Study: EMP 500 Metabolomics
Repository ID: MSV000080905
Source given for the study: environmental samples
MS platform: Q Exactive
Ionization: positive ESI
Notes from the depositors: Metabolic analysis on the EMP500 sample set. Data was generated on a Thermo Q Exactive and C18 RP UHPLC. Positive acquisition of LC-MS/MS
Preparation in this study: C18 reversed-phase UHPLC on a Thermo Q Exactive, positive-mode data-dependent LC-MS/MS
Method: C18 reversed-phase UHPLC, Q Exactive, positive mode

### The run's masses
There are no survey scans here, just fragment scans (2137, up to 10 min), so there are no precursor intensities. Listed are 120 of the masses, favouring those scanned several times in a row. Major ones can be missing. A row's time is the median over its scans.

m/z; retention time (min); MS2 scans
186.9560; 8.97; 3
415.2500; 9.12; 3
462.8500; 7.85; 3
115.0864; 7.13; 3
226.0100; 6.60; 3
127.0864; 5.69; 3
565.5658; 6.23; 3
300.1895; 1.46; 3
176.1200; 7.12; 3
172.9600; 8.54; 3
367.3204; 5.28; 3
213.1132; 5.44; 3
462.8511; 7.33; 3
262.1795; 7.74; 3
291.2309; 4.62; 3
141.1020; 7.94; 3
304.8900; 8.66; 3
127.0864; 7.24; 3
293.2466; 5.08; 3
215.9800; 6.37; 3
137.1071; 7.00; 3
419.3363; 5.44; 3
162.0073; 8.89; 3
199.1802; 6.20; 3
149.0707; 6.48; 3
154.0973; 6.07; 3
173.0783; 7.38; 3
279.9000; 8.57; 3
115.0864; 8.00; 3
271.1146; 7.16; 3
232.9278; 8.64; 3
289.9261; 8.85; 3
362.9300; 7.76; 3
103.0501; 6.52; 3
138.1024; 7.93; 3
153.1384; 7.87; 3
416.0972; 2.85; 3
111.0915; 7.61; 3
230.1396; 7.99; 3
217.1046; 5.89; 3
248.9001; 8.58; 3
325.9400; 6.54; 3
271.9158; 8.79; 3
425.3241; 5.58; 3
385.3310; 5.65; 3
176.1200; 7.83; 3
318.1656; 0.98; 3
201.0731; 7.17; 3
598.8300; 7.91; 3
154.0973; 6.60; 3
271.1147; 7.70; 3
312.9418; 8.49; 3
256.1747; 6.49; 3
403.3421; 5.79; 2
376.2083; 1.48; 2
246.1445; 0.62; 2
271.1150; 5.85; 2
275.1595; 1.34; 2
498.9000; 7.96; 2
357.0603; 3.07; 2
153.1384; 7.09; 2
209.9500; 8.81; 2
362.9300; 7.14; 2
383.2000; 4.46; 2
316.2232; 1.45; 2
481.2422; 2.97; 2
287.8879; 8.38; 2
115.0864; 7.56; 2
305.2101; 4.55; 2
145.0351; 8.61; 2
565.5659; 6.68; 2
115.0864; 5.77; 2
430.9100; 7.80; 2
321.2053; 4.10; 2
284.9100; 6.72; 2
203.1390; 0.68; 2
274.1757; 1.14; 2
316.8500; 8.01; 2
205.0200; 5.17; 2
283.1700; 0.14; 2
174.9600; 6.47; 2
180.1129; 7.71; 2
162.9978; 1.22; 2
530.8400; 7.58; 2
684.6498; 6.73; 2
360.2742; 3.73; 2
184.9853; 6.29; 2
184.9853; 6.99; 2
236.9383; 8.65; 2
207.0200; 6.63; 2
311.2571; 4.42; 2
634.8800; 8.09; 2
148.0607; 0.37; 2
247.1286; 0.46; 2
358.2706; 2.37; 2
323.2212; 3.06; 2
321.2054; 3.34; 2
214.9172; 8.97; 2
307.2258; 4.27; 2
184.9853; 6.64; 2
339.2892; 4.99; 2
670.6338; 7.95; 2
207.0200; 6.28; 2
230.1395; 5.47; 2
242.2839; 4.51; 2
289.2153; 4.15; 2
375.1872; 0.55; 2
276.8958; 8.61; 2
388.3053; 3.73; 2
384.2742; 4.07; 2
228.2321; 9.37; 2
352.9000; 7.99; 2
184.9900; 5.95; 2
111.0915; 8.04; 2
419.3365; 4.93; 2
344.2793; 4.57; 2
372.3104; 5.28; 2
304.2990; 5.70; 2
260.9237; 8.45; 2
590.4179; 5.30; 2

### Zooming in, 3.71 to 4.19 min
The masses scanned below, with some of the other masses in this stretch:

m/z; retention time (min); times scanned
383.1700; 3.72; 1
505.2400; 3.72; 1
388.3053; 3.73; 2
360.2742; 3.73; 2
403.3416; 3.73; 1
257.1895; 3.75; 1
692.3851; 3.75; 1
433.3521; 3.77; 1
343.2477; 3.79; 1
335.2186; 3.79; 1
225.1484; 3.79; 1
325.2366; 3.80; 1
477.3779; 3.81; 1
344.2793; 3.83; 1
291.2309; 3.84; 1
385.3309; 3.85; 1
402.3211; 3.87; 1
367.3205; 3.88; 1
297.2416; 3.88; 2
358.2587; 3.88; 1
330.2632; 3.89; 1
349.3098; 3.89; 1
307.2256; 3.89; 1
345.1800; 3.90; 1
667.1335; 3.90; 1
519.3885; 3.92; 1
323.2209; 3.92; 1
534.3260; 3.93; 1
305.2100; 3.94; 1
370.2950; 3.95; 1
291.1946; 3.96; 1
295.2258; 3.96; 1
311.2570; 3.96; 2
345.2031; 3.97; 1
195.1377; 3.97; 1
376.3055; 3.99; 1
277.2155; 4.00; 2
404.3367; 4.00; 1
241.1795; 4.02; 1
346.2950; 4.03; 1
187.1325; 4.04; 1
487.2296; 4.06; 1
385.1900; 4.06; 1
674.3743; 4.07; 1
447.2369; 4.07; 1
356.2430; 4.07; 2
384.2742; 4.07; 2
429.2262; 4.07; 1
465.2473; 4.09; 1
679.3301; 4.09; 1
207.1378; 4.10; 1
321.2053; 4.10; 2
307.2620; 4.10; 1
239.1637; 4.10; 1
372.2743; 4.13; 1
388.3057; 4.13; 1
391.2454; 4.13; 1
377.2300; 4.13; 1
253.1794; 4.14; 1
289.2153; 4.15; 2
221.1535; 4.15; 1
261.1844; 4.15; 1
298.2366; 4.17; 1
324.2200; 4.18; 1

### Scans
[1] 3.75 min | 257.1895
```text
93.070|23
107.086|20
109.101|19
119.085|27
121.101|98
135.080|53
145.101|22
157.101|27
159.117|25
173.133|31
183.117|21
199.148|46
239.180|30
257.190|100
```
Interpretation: Composition C18H25O+; not identified further. (p = 1.00). Likely class: Prenol lipids.
Peak formulas, by exact mass: 93.070 C7H9+ (loss of C11H16O); 107.086 C8H11+ (loss of C10H14O); 109.101 C8H13+ (loss of C10H12O); 119.085 C9H11+ (loss of C9H14O); 121.101 C9H13+ (loss of C9H12O); 135.080 C9H11O+ (loss of C9H14); 145.101 C11H13+ (loss of C7H12O); 157.101 C12H13+ (loss of C6H12O); 159.117 C12H15+ (loss of C6H10O); 173.133 C13H17+ (loss of C5H8O); 183.117 C14H15+ (loss of C4H10O); 199.148 C15H19+ (loss of C3H6O); 239.180 C18H23+ (loss of H2O); 257.190 precursor

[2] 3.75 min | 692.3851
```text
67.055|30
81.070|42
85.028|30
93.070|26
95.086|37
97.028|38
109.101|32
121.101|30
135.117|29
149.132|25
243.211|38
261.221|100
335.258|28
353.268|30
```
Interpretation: Ion C33H58NO14+, likely [M+NH4]+ of C33H54O14; structure open. (p = 0.95).
Peak formulas, by exact mass: 67.055 C5H7+; 81.070 C6H9+; 85.028 C4H5O2+; 93.070 C7H9+; 95.086 C7H11+; 97.028 C5H5O2+; 109.101 C8H13+; 121.101 C9H13+; 135.117 C10H15+; 149.132 C11H17+; 243.211 C18H27+; 261.221 C18H29O+; 335.258 C21H35O3+; 353.268 C21H37O4+

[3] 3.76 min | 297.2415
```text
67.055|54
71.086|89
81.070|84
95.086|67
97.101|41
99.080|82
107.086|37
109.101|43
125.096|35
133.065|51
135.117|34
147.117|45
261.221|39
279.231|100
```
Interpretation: Composition C18H33O3+; not identified further. (p = 1.00).
Peak formulas, by exact mass: 67.055 C5H7+; 71.086 C5H11+; 81.070 C6H9+; 95.086 C7H11+; 97.101 C7H13+; 99.080 C6H11O+ (loss of C12H22O2); 107.086 C8H11+ (loss of C10H22O3); 109.101 C8H13+ (loss of C10H20O3); 125.096 C8H13O+ (loss of C10H20O2); 133.065 C9H9O+; 135.117 C10H15+ (loss of C8H18O3); 147.117 C11H15+; 261.221 C18H29O+ (loss of 2 H2O); 279.231 C18H31O2+ (loss of H2O)

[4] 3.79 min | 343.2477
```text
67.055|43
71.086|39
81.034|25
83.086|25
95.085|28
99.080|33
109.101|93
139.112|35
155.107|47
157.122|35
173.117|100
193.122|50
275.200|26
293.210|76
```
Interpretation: A weak lead: FA 18:2;O3 methyl ester, C19H34O5, [M+H]+. (p = 0.51).
Peak formulas, by exact mass: 67.055 C5H7+; 71.086 C5H11+; 81.034 C5H5O+; 83.086 C6H11+; 95.085 C7H11+; 99.080 C6H11O+; 109.101 C8H13+; 139.112 C9H15O+; 155.107 C9H15O2+ (loss of C10H20O3); 157.122 C9H17O2+ (loss of C10H18O3); 173.117 C9H17O3+ (loss of C10H18O2); 275.200 C18H27O2+; 293.210 C18H29O3+

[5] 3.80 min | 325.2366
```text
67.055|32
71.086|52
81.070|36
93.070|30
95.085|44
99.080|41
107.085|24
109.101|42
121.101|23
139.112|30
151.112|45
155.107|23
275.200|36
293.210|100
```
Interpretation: Appears at about the same time as scan 4, and together they fit one molecule, C19H34O5, as [M+H]+ there and [M+H-H2O]+ here. The ion is then C19H33O4+.
Peak formulas, by exact mass: 67.055 C5H7+; 71.086 C5H11+; 81.070 C6H9+; 93.070 C7H9+; 95.085 C7H11+; 99.080 C6H11O+; 107.085 C8H11+; 109.101 C8H13+; 121.101 C9H13+; 139.112 C9H15O+ (loss of C10H18O3); 151.112 C10H15O+ (loss of C9H18O3); 155.107 C9H15O2+ (loss of C10H18O2); 275.200 C18H27O2+; 293.210 C18H29O3+ (loss of CH4O)

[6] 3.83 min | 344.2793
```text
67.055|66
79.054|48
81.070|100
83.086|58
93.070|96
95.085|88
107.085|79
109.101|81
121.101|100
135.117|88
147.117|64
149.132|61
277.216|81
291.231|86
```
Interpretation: Ion C19H38NO4+, likely [M+NH4]+ of C19H34O4; structure open. (p = 0.94). Likely class: Fatty Acyls.
Peak formulas, by exact mass: 67.055 C5H7+; 79.054 C6H7+; 81.070 C6H9+; 83.086 C6H11+; 93.070 C7H9+; 95.085 C7H11+; 107.085 C8H11+; 109.101 C8H13+; 121.101 C9H13+; 135.117 C10H15+; 147.117 C11H15+; 149.132 C11H17+; 277.216 C18H29O2+; 291.231 C19H31O2+ (loss of 2 H2O + NH3)

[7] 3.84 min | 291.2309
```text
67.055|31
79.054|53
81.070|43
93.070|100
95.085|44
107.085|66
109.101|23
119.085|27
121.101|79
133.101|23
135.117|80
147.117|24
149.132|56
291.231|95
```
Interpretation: Comes out with scan 6, and together they fit one molecule, C19H34O4, as [M+NH4]+ there and [M+H-2H2O]+ here. So this ion is probably C19H31O2+.
Peak formulas, by exact mass: 67.055 C5H7+; 79.054 C6H7+; 81.070 C6H9+; 93.070 C7H9+ (loss of C12H22O2); 95.085 C7H11+ (loss of C12H20O2); 107.085 C8H11+ (loss of C11H20O2); 109.101 C8H13+ (loss of C11H18O2); 119.085 C9H11+ (loss of C10H20O2); 121.101 C9H13+ (loss of C10H18O2); 133.101 C10H13+ (loss of C9H18O2); 135.117 C10H15+ (loss of C9H16O2); 147.117 C11H15+ (loss of C8H16O2); 149.132 C11H17+ (loss of C8H14O2); 291.231 precursor

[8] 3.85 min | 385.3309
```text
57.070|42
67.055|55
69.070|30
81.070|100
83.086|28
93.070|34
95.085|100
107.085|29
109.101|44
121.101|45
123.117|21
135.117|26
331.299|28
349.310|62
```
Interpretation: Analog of MG 24:1; mass difference -56.0626, -C4H8. Ion C23H45O4+, neutral C23H44O4. Probably C4H8 fewer (shorter chain); the site is not known. The link is tentative.
Peak formulas, by exact mass: 57.070 C4H9+; 67.055 C5H7+; 69.070 C5H9+; 81.070 C6H9+; 83.086 C6H11+; 93.070 C7H9+; 95.085 C7H11+; 107.085 C8H11+; 109.101 C8H13+; 121.101 C9H13+; 123.117 C9H15+; 135.117 C10H15+

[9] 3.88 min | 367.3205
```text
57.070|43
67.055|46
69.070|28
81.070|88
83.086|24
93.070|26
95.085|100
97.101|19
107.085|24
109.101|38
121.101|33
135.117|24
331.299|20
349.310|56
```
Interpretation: Level 3: related to FA 20:2, with +C3H6O (+58.0419 Da). Likely C23H42O3, observed as [M+H]+. The scaffold is a hypothesis.
Peak formulas, by exact mass: 67.055 C5H7+; 81.070 C6H9+; 83.086 C6H11+; 93.070 C7H9+; 95.085 C7H11+; 97.101 C7H13+; 107.085 C8H11+; 109.101 C8H13+; 121.101 C9H13+; 135.117 C10H15+; 331.299 C23H39O+ (loss of 2 H2O); 349.310 C23H41O2+ (loss of H2O)

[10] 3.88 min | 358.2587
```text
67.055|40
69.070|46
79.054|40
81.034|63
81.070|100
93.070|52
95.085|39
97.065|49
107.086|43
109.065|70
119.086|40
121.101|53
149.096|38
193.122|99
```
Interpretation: Ion C19H36NO5+, likely [M+NH4]+ of C19H32O5; structure open. (p = 0.98).
Peak formulas, by exact mass: 67.055 C5H7+; 69.070 C5H9+; 79.054 C6H7+; 81.034 C5H5O+; 81.070 C6H9+; 93.070 C7H9+; 95.085 C7H11+; 97.065 C6H9O+; 107.086 C8H11+; 109.065 C7H9O+; 119.086 C9H11+; 121.101 C9H13+; 149.096 C10H13O+; 193.122 C12H17O2+

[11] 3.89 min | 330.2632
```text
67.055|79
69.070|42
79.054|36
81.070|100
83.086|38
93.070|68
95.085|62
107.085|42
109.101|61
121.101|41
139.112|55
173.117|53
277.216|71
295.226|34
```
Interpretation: Ion C18H36NO4+, likely [M+NH4]+ of C18H32O4; structure open. (p = 0.99).
Peak formulas, by exact mass: 67.055 C5H7+; 69.070 C5H9+; 79.054 C6H7+; 81.070 C6H9+; 83.086 C6H11+; 93.070 C7H9+; 95.085 C7H11+; 107.085 C8H11+; 109.101 C8H13+; 121.101 C9H13+; 139.112 C9H15O+ (loss of C9H21NO3); 173.117 C9H17O3+ (loss of C9H19NO); 277.216 C18H29O2+ (loss of 2 H2O + NH3); 295.226 C18H31O3+ (loss of H2O + NH3)

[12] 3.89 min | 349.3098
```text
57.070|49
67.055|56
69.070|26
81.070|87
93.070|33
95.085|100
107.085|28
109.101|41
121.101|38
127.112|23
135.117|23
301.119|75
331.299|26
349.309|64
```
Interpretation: Appears at about the same time as scan 9, and the two masses fit one molecule, C23H42O3, as [M+H]+ there and [M+H-H2O]+ here. The ion is then C23H41O2+.
Peak formulas, by exact mass: 57.070 C4H9+; 67.055 C5H7+; 69.070 C5H9+; 81.070 C6H9+; 93.070 C7H9+; 95.085 C7H11+; 107.085 C8H11+; 109.101 C8H13+; 121.101 C9H13+; 127.112 C8H15O+; 135.117 C10H15+; 331.299 C23H39O+ (loss of H2O); 349.309 precursor

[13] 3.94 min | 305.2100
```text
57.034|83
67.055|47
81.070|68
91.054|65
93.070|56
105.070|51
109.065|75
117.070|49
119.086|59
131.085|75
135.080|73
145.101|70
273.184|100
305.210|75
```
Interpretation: Comes out with scan 10, and the two masses fit one molecule, C19H32O5, as [M+NH4]+ there and [M+H-2H2O]+ here. The ion is then C19H29O3+.
Peak formulas, by exact mass: 57.034 C3H5O+; 67.055 C5H7+; 81.070 C6H9+; 91.054 C7H7+; 93.070 C7H9+; 105.070 C8H9+; 109.065 C7H9O+ (loss of C12H20O2); 117.070 C9H9+ (loss of C10H20O3); 119.086 C9H11+ (loss of C10H18O3); 131.085 C10H11+ (loss of C9H18O3); 135.080 C9H11O+ (loss of C10H18O2); 145.101 C11H13+ (loss of C8H16O3); 305.210 precursor

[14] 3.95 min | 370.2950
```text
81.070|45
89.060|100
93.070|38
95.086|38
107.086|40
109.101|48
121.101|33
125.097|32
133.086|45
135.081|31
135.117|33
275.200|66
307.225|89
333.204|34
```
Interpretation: Ion C21H40NO4+, likely [M+NH4]+ of C21H36O4; structure open. (p = 0.93).
Peak formulas, by exact mass: 81.070 C6H9+; 93.070 C7H9+; 95.086 C7H11+; 107.086 C8H11+; 109.101 C8H13+; 121.101 C9H13+; 125.097 C8H13O+; 135.081 C9H11O+; 135.117 C10H15+; 275.200 C18H27O2+; 307.225 C19H31O3+

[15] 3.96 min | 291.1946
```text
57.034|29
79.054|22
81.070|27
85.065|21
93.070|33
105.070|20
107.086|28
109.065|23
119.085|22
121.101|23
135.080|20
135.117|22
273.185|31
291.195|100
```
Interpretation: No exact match. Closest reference: FA 18:4;O ([M+H-H2O]+ 275.2006), shifted by +15.9949 (+O). That gives C18H27O3+. Suggests an extra oxygen (hydroxylated or oxidized form). The link is tentative.
Peak formulas, by exact mass: 57.034 C3H5O+; 79.054 C6H7+; 81.070 C6H9+; 85.065 C5H9O+; 93.070 C7H9+ (loss of C11H18O3); 105.070 C8H9+ (loss of C10H18O3); 107.086 C8H11+ (loss of C10H16O3); 109.065 C7H9O+ (loss of C11H18O2); 119.085 C9H11+ (loss of C9H16O3); 121.101 C9H13+ (loss of C9H14O3); 135.080 C9H11O+ (loss of C9H16O2); 135.117 C10H15+ (loss of C8H12O3); 273.185 C18H25O2+ (loss of H2O); 291.195 precursor

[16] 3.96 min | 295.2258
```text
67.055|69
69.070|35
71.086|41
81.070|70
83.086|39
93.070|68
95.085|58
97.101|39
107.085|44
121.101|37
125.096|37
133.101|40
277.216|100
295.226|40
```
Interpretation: Elutes with scan 11, and together they fit one molecule, C18H32O4, as [M+NH4]+ there and [M+H-H2O]+ here. That would make the ion C18H31O3+.
Peak formulas, by exact mass: 67.055 C5H7+; 69.070 C5H9+; 71.086 C5H11+; 81.070 C6H9+; 83.086 C6H11+; 93.070 C7H9+; 95.085 C7H11+; 97.101 C7H13+ (loss of C11H18O3); 107.085 C8H11+ (loss of C10H20O3); 121.101 C9H13+ (loss of C9H18O3); 125.096 C8H13O+ (loss of C10H18O2); 133.101 C10H13+ (loss of C8H18O3); 277.216 C18H29O2+ (loss of H2O); 295.226 precursor

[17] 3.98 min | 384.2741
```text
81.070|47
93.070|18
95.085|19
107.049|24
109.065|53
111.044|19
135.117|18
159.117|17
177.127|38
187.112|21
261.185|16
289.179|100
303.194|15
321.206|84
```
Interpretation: Ion C21H38NO5+, likely [M+NH4]+ of C21H34O5; structure open. (p = 0.92).
Peak formulas, by exact mass: 81.070 C6H9+; 93.070 C7H9+; 95.085 C7H11+; 107.049 C7H7O+; 109.065 C7H9O+; 111.044 C6H7O2+; 135.117 C10H15+; 159.117 C12H15+; 177.127 C12H17O+; 187.112 C13H15O+; 289.179 C18H25O3+; 303.194 C19H27O3+; 321.206 C19H29O4+

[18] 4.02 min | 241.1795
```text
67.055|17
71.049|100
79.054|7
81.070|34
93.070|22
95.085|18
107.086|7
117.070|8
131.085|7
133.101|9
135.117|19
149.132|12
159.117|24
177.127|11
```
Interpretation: Composition C14H25O3+; not identified further. (p = 0.99).
Peak formulas, by exact mass: 67.055 C5H7+ (loss of C9H18O3); 71.049 C4H7O+ (loss of C10H18O2); 79.054 C6H7+ (loss of C8H18O3); 81.070 C6H9+ (loss of C8H16O3); 93.070 C7H9+ (loss of C7H16O3); 95.085 C7H11+ (loss of C7H14O3); 107.086 C8H11+ (loss of C6H14O3); 117.070 C9H9+; 131.085 C10H11+; 135.117 C10H15+ (loss of C4H10O3); 149.132 C11H17+ (loss of C3H8O3); 159.117 C12H15+; 177.127 C12H17O+

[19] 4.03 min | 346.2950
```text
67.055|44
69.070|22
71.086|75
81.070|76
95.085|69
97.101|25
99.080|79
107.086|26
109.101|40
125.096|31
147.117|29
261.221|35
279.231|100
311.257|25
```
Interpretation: A weak lead: FA 19:1;O2, C19H36O4, [M+NH4]+. (p = 0.68).
Peak formulas, by exact mass: 67.055 C5H7+; 69.070 C5H9+; 71.086 C5H11+; 81.070 C6H9+; 95.085 C7H11+; 97.101 C7H13+; 99.080 C6H11O+; 107.086 C8H11+; 109.101 C8H13+; 125.096 C8H13O+; 147.117 C11H15+; 261.221 C18H29O+; 279.231 C18H31O2+; 311.257 C19H35O3+ (loss of H2O + NH3)

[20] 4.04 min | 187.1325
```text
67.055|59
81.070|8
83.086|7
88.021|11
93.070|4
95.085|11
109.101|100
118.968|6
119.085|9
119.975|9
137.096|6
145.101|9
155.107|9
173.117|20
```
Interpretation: Ion C10H19O3+, likely [M+H]+ of C10H18O3; structure open. (p = 0.97).
Chance of each structure for C10H18O3 [M+H]+: Methyl 9-oxononanoate, COC(=O)CCCCCCCC=O (33%); none of these (67%)
Peak formulas, by exact mass: 67.055 C5H7+ (loss of C5H12O3); 81.070 C6H9+ (loss of C4H10O3); 83.086 C6H11+ (loss of C4H8O3); 95.085 C7H11+ (loss of C3H8O3); 109.101 C8H13+ (loss of C2H6O3); 119.085 C9H11+; 137.096 C9H13O+; 155.107 C9H15O2+ (loss of CH4O); 173.117 C9H17O3+ (loss of CH2)

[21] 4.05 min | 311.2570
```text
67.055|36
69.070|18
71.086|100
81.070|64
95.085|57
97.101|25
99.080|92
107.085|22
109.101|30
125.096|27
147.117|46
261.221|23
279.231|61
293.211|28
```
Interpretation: Appears at about the same time as scan 19, and together they fit one molecule, C19H36O4, as [M+NH4]+ there and [M+H-H2O]+ here. The ion is then C19H35O3+.
Peak formulas, by exact mass: 67.055 C5H7+; 69.070 C5H9+; 71.086 C5H11+; 81.070 C6H9+; 95.085 C7H11+; 97.101 C7H13+; 99.080 C6H11O+; 107.085 C8H11+; 109.101 C8H13+; 125.096 C8H13O+ (loss of C11H22O2); 147.117 C11H15+; 261.221 C18H29O+; 279.231 C18H31O2+ (loss of CH4O)

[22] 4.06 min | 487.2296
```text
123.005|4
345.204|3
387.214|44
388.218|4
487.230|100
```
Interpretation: Ion C25H36NaO8+, likely [M+Na]+ of C25H36O8; structure open. (p = 0.98).
Peak formulas, by exact mass: 123.005 C4H4NaO3+; 345.204 C19H30NaO4+ (loss of C6H6O4); 487.230 precursor

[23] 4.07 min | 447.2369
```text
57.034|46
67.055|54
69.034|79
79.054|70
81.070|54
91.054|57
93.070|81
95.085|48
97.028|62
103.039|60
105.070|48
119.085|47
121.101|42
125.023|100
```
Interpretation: Composition C25H35O7+; not identified further. (p = 1.00).
Peak formulas, by exact mass: 57.034 C3H5O+; 67.055 C5H7+; 69.034 C4H5O+; 79.054 C6H7+; 81.070 C6H9+; 91.054 C7H7+; 93.070 C7H9+; 95.085 C7H11+; 97.028 C5H5O2+; 103.039 C4H7O3+; 105.070 C8H9+; 119.085 C9H11+; 121.101 C9H13+; 125.023 C6H5O3+

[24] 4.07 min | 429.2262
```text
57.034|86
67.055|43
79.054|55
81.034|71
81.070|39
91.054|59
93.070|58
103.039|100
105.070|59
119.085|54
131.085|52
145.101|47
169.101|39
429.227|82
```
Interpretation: Composition C25H33O6+; not identified further. (p = 0.98).
Peak formulas, by exact mass: 57.034 C3H5O+; 67.055 C5H7+; 79.054 C6H7+; 81.034 C5H5O+; 81.070 C6H9+; 91.054 C7H7+; 93.070 C7H9+; 103.039 C4H7O3+; 105.070 C8H9+; 119.085 C9H11+; 131.085 C10H11+; 145.101 C11H13+; 169.101 C13H13+; 429.227 precursor

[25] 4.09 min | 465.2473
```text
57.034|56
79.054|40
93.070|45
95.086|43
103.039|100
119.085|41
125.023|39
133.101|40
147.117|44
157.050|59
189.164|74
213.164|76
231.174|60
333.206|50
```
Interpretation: Appears at about the same time as scan 22, and together they fit one molecule, C25H36O8, as [M+Na]+ there and [M+H]+ here. That would make the ion C25H37O8+.
Peak formulas, by exact mass: 57.034 C3H5O+; 79.054 C6H7+; 93.070 C7H9+; 95.086 C7H11+; 103.039 C4H7O3+; 119.085 C9H11+; 125.023 C6H5O3+; 133.101 C10H13+; 147.117 C11H15+; 157.050 C7H9O4+; 189.164 C14H21+; 213.164 C16H21+; 231.174 C16H23O+; 333.206 C20H29O4+ (loss of C5H8O4)

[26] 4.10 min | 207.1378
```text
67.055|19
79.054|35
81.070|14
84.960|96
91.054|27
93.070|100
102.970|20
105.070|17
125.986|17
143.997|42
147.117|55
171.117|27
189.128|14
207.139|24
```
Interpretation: Composition C13H19O2+; not identified further. (p = 0.99).
Peak formulas, by exact mass: 67.055 C5H7+ (loss of C8H12O2); 79.054 C6H7+ (loss of C7H12O2); 81.070 C6H9+ (loss of C7H10O2); 91.054 C7H7+ (loss of C6H12O2); 93.070 C7H9+ (loss of C6H10O2); 105.070 C8H9+ (loss of C5H10O2); 147.117 C11H15+ (loss of C2H4O2); 171.117 C13H15+ (loss of 2 H2O); 189.128 C13H17O+ (loss of H2O); 207.139 precursor

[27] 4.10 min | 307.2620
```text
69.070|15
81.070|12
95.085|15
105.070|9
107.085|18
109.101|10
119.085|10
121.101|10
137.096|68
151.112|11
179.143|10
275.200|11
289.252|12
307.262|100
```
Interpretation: Composition C20H35O2+; not identified further. (p = 1.00).
Peak formulas, by exact mass: 69.070 C5H9+; 81.070 C6H9+; 95.085 C7H11+; 105.070 C8H9+; 107.085 C8H11+; 109.101 C8H13+ (loss of C12H22O2); 119.085 C9H11+ (loss of C11H24O2); 121.101 C9H13+ (loss of C11H22O2); 137.096 C9H13O+ (loss of C11H22O); 151.112 C10H15O+ (loss of C10H20O); 179.143 C12H19O+ (loss of C8H16O); 289.252 C20H33O+ (loss of H2O); 307.262 precursor

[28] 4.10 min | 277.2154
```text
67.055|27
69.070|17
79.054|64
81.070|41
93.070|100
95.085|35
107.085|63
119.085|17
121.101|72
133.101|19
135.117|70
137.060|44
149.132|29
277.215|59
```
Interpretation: Composition C18H29O2+; not identified further. (p = 1.00).
Peak formulas, by exact mass: 67.055 C5H7+; 69.070 C5H9+; 79.054 C6H7+ (loss of C12H22O2); 81.070 C6H9+ (loss of C12H20O2); 93.070 C7H9+ (loss of C11H20O2); 95.085 C7H11+ (loss of C11H18O2); 107.085 C8H11+ (loss of C10H18O2); 119.085 C9H11+ (loss of C9H18O2); 121.101 C9H13+ (loss of C9H16O2); 133.101 C10H13+ (loss of C8H16O2); 135.117 C10H15+ (loss of C8H14O2); 137.060 C8H9O2+ (loss of C10H20); 149.132 C11H17+ (loss of C7H12O2); 277.215 precursor

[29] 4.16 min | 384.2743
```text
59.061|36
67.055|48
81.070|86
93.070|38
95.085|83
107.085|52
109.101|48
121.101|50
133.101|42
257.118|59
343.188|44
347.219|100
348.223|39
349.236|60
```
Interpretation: Ion formula probably C21H38NO5+. (p = 0.61).
Peak formulas, by exact mass: 67.055 C5H7+; 81.070 C6H9+; 93.070 C7H9+; 95.085 C7H11+; 107.085 C8H11+; 109.101 C8H13+; 121.101 C9H13+; 133.101 C10H13+; 349.236 C21H33O4+ (loss of H2O + NH3)

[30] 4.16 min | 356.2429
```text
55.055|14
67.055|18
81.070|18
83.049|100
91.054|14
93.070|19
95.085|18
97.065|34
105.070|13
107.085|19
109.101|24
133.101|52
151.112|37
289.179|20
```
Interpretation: Ion C19H34NO5+, likely [M+NH4]+ of C19H30O5; structure open. (p = 0.97).
Peak formulas, by exact mass: 55.055 C4H7+; 67.055 C5H7+; 81.070 C6H9+; 83.049 C5H7O+; 91.054 C7H7+; 93.070 C7H9+; 95.085 C7H11+; 97.065 C6H9O+; 105.070 C8H9+; 107.085 C8H11+; 109.101 C8H13+; 133.101 C10H13+; 151.112 C10H15O+; 289.179 C18H25O3+

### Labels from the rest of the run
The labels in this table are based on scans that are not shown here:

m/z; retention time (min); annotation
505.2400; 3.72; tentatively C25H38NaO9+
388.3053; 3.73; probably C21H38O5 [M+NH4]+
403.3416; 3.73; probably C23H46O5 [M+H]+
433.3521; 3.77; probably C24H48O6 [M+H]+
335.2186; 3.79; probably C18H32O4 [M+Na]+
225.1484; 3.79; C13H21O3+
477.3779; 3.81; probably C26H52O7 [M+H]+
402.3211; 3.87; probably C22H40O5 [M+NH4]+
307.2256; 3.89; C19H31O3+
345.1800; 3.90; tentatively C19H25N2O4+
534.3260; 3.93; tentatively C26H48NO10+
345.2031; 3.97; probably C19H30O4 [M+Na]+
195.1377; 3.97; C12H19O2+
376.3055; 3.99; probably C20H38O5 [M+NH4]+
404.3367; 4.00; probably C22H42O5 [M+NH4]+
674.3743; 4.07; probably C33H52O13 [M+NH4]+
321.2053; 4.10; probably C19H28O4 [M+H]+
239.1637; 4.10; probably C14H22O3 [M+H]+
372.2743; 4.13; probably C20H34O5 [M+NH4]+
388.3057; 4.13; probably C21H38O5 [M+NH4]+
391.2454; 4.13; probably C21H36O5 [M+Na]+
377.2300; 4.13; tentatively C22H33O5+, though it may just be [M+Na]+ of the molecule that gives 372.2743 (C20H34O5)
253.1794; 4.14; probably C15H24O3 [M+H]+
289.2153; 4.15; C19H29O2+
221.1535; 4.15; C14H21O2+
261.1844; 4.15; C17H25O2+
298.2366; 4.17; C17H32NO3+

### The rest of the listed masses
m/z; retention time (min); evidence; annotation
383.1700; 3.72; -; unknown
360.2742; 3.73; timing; probably [M+NH4]+ of the molecule that gives 343.2477 (tentatively FA 18:2;O3 methyl ester)
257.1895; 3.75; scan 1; C18H25O+
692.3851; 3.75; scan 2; probably C33H54O14 [M+NH4]+
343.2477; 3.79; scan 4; tentatively FA 18:2;O3 methyl ester, C19H34O5 [M+H]+
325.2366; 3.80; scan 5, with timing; probably [M+H-H2O]+ of the molecule that gives 343.2477 (tentatively FA 18:2;O3 methyl ester)
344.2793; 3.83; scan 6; probably C19H34O4 [M+NH4]+
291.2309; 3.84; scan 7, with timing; probably [M+H-2H2O]+ of the molecule that gives 344.2793 (C19H34O4)
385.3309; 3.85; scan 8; C23H45O4+
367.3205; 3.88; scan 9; probably C23H42O3 [M+H]+
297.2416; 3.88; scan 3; C18H33O3+
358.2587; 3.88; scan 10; probably C19H32O5 [M+NH4]+
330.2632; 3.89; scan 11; probably C18H32O4 [M+NH4]+
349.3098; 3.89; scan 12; C23H41O2+
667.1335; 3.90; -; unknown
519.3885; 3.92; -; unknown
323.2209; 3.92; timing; probably [M+H]+ of the molecule that gives 345.2031 (C19H30O4)
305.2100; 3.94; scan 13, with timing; probably [M+H-2H2O]+ of the molecule that gives 358.2587 (C19H32O5)
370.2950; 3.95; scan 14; probably C21H36O4 [M+NH4]+
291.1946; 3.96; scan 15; C18H27O3+
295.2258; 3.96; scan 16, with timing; probably [M+H-H2O]+ of the molecule that gives 330.2632 (C18H32O4)
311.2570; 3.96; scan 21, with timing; probably [M+H-H2O]+ of the molecule that gives 346.2950 (tentatively FA 19:1;O2)
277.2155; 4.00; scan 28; C18H29O2+
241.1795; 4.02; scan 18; C14H25O3+
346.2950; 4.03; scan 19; tentatively FA 19:1;O2, C19H36O4 [M+NH4]+
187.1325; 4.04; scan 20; probably C10H18O3 [M+H]+
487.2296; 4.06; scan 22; probably C25H36O8 [M+Na]+
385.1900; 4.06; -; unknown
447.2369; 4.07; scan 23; C25H35O7+
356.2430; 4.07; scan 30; probably C19H30O5 [M+NH4]+
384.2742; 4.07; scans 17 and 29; probably C21H34O5 [M+NH4]+
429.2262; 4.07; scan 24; C25H33O6+
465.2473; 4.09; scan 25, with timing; probably [M+H]+ of the molecule that gives 487.2296 (C25H36O8)
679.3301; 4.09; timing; probably [M+Na]+ of the molecule that gives 674.3743 (C33H52O13)
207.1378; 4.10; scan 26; C13H19O2+
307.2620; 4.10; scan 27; C20H35O2+
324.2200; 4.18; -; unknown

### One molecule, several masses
- At 3.79 min, 3 masses probably come from one molecule, tentatively FA 18:2;O3 methyl ester (C19H34O5): 343.2477 [M+H]+, 360.2742 [M+NH4]+ and 325.2366 [M+H-H2O]+.
- At 3.83 min, 2 masses probably come from one molecule, C19H34O4: 344.2793 [M+NH4]+ and 291.2309 [M+H-2H2O]+.
- At 3.88 min, 2 masses probably come from one molecule, C19H32O5: 358.2587 [M+NH4]+ and 305.2100 [M+H-2H2O]+.
- At 3.89 min, 2 masses probably come from one molecule, C18H32O4: 330.2632 [M+NH4]+ and 295.2258 [M+H-H2O]+.
- At 3.97 min, 2 masses probably come from one molecule, C19H30O4: 345.2031 [M+Na]+ and 323.2209 [M+H]+.
- At 4.03 min, 2 masses probably come from one molecule, tentatively FA 19:1;O2 (C19H36O4): 346.2950 [M+NH4]+ and 311.2570 [M+H-H2O]+.
- At 4.06 min, 2 masses probably come from one molecule, C25H36O8: 487.2296 [M+Na]+ and 465.2473 [M+H]+.
- At 4.07 min, 2 masses probably come from one molecule, C33H52O13: 674.3743 [M+NH4]+ and 679.3301 [M+Na]+.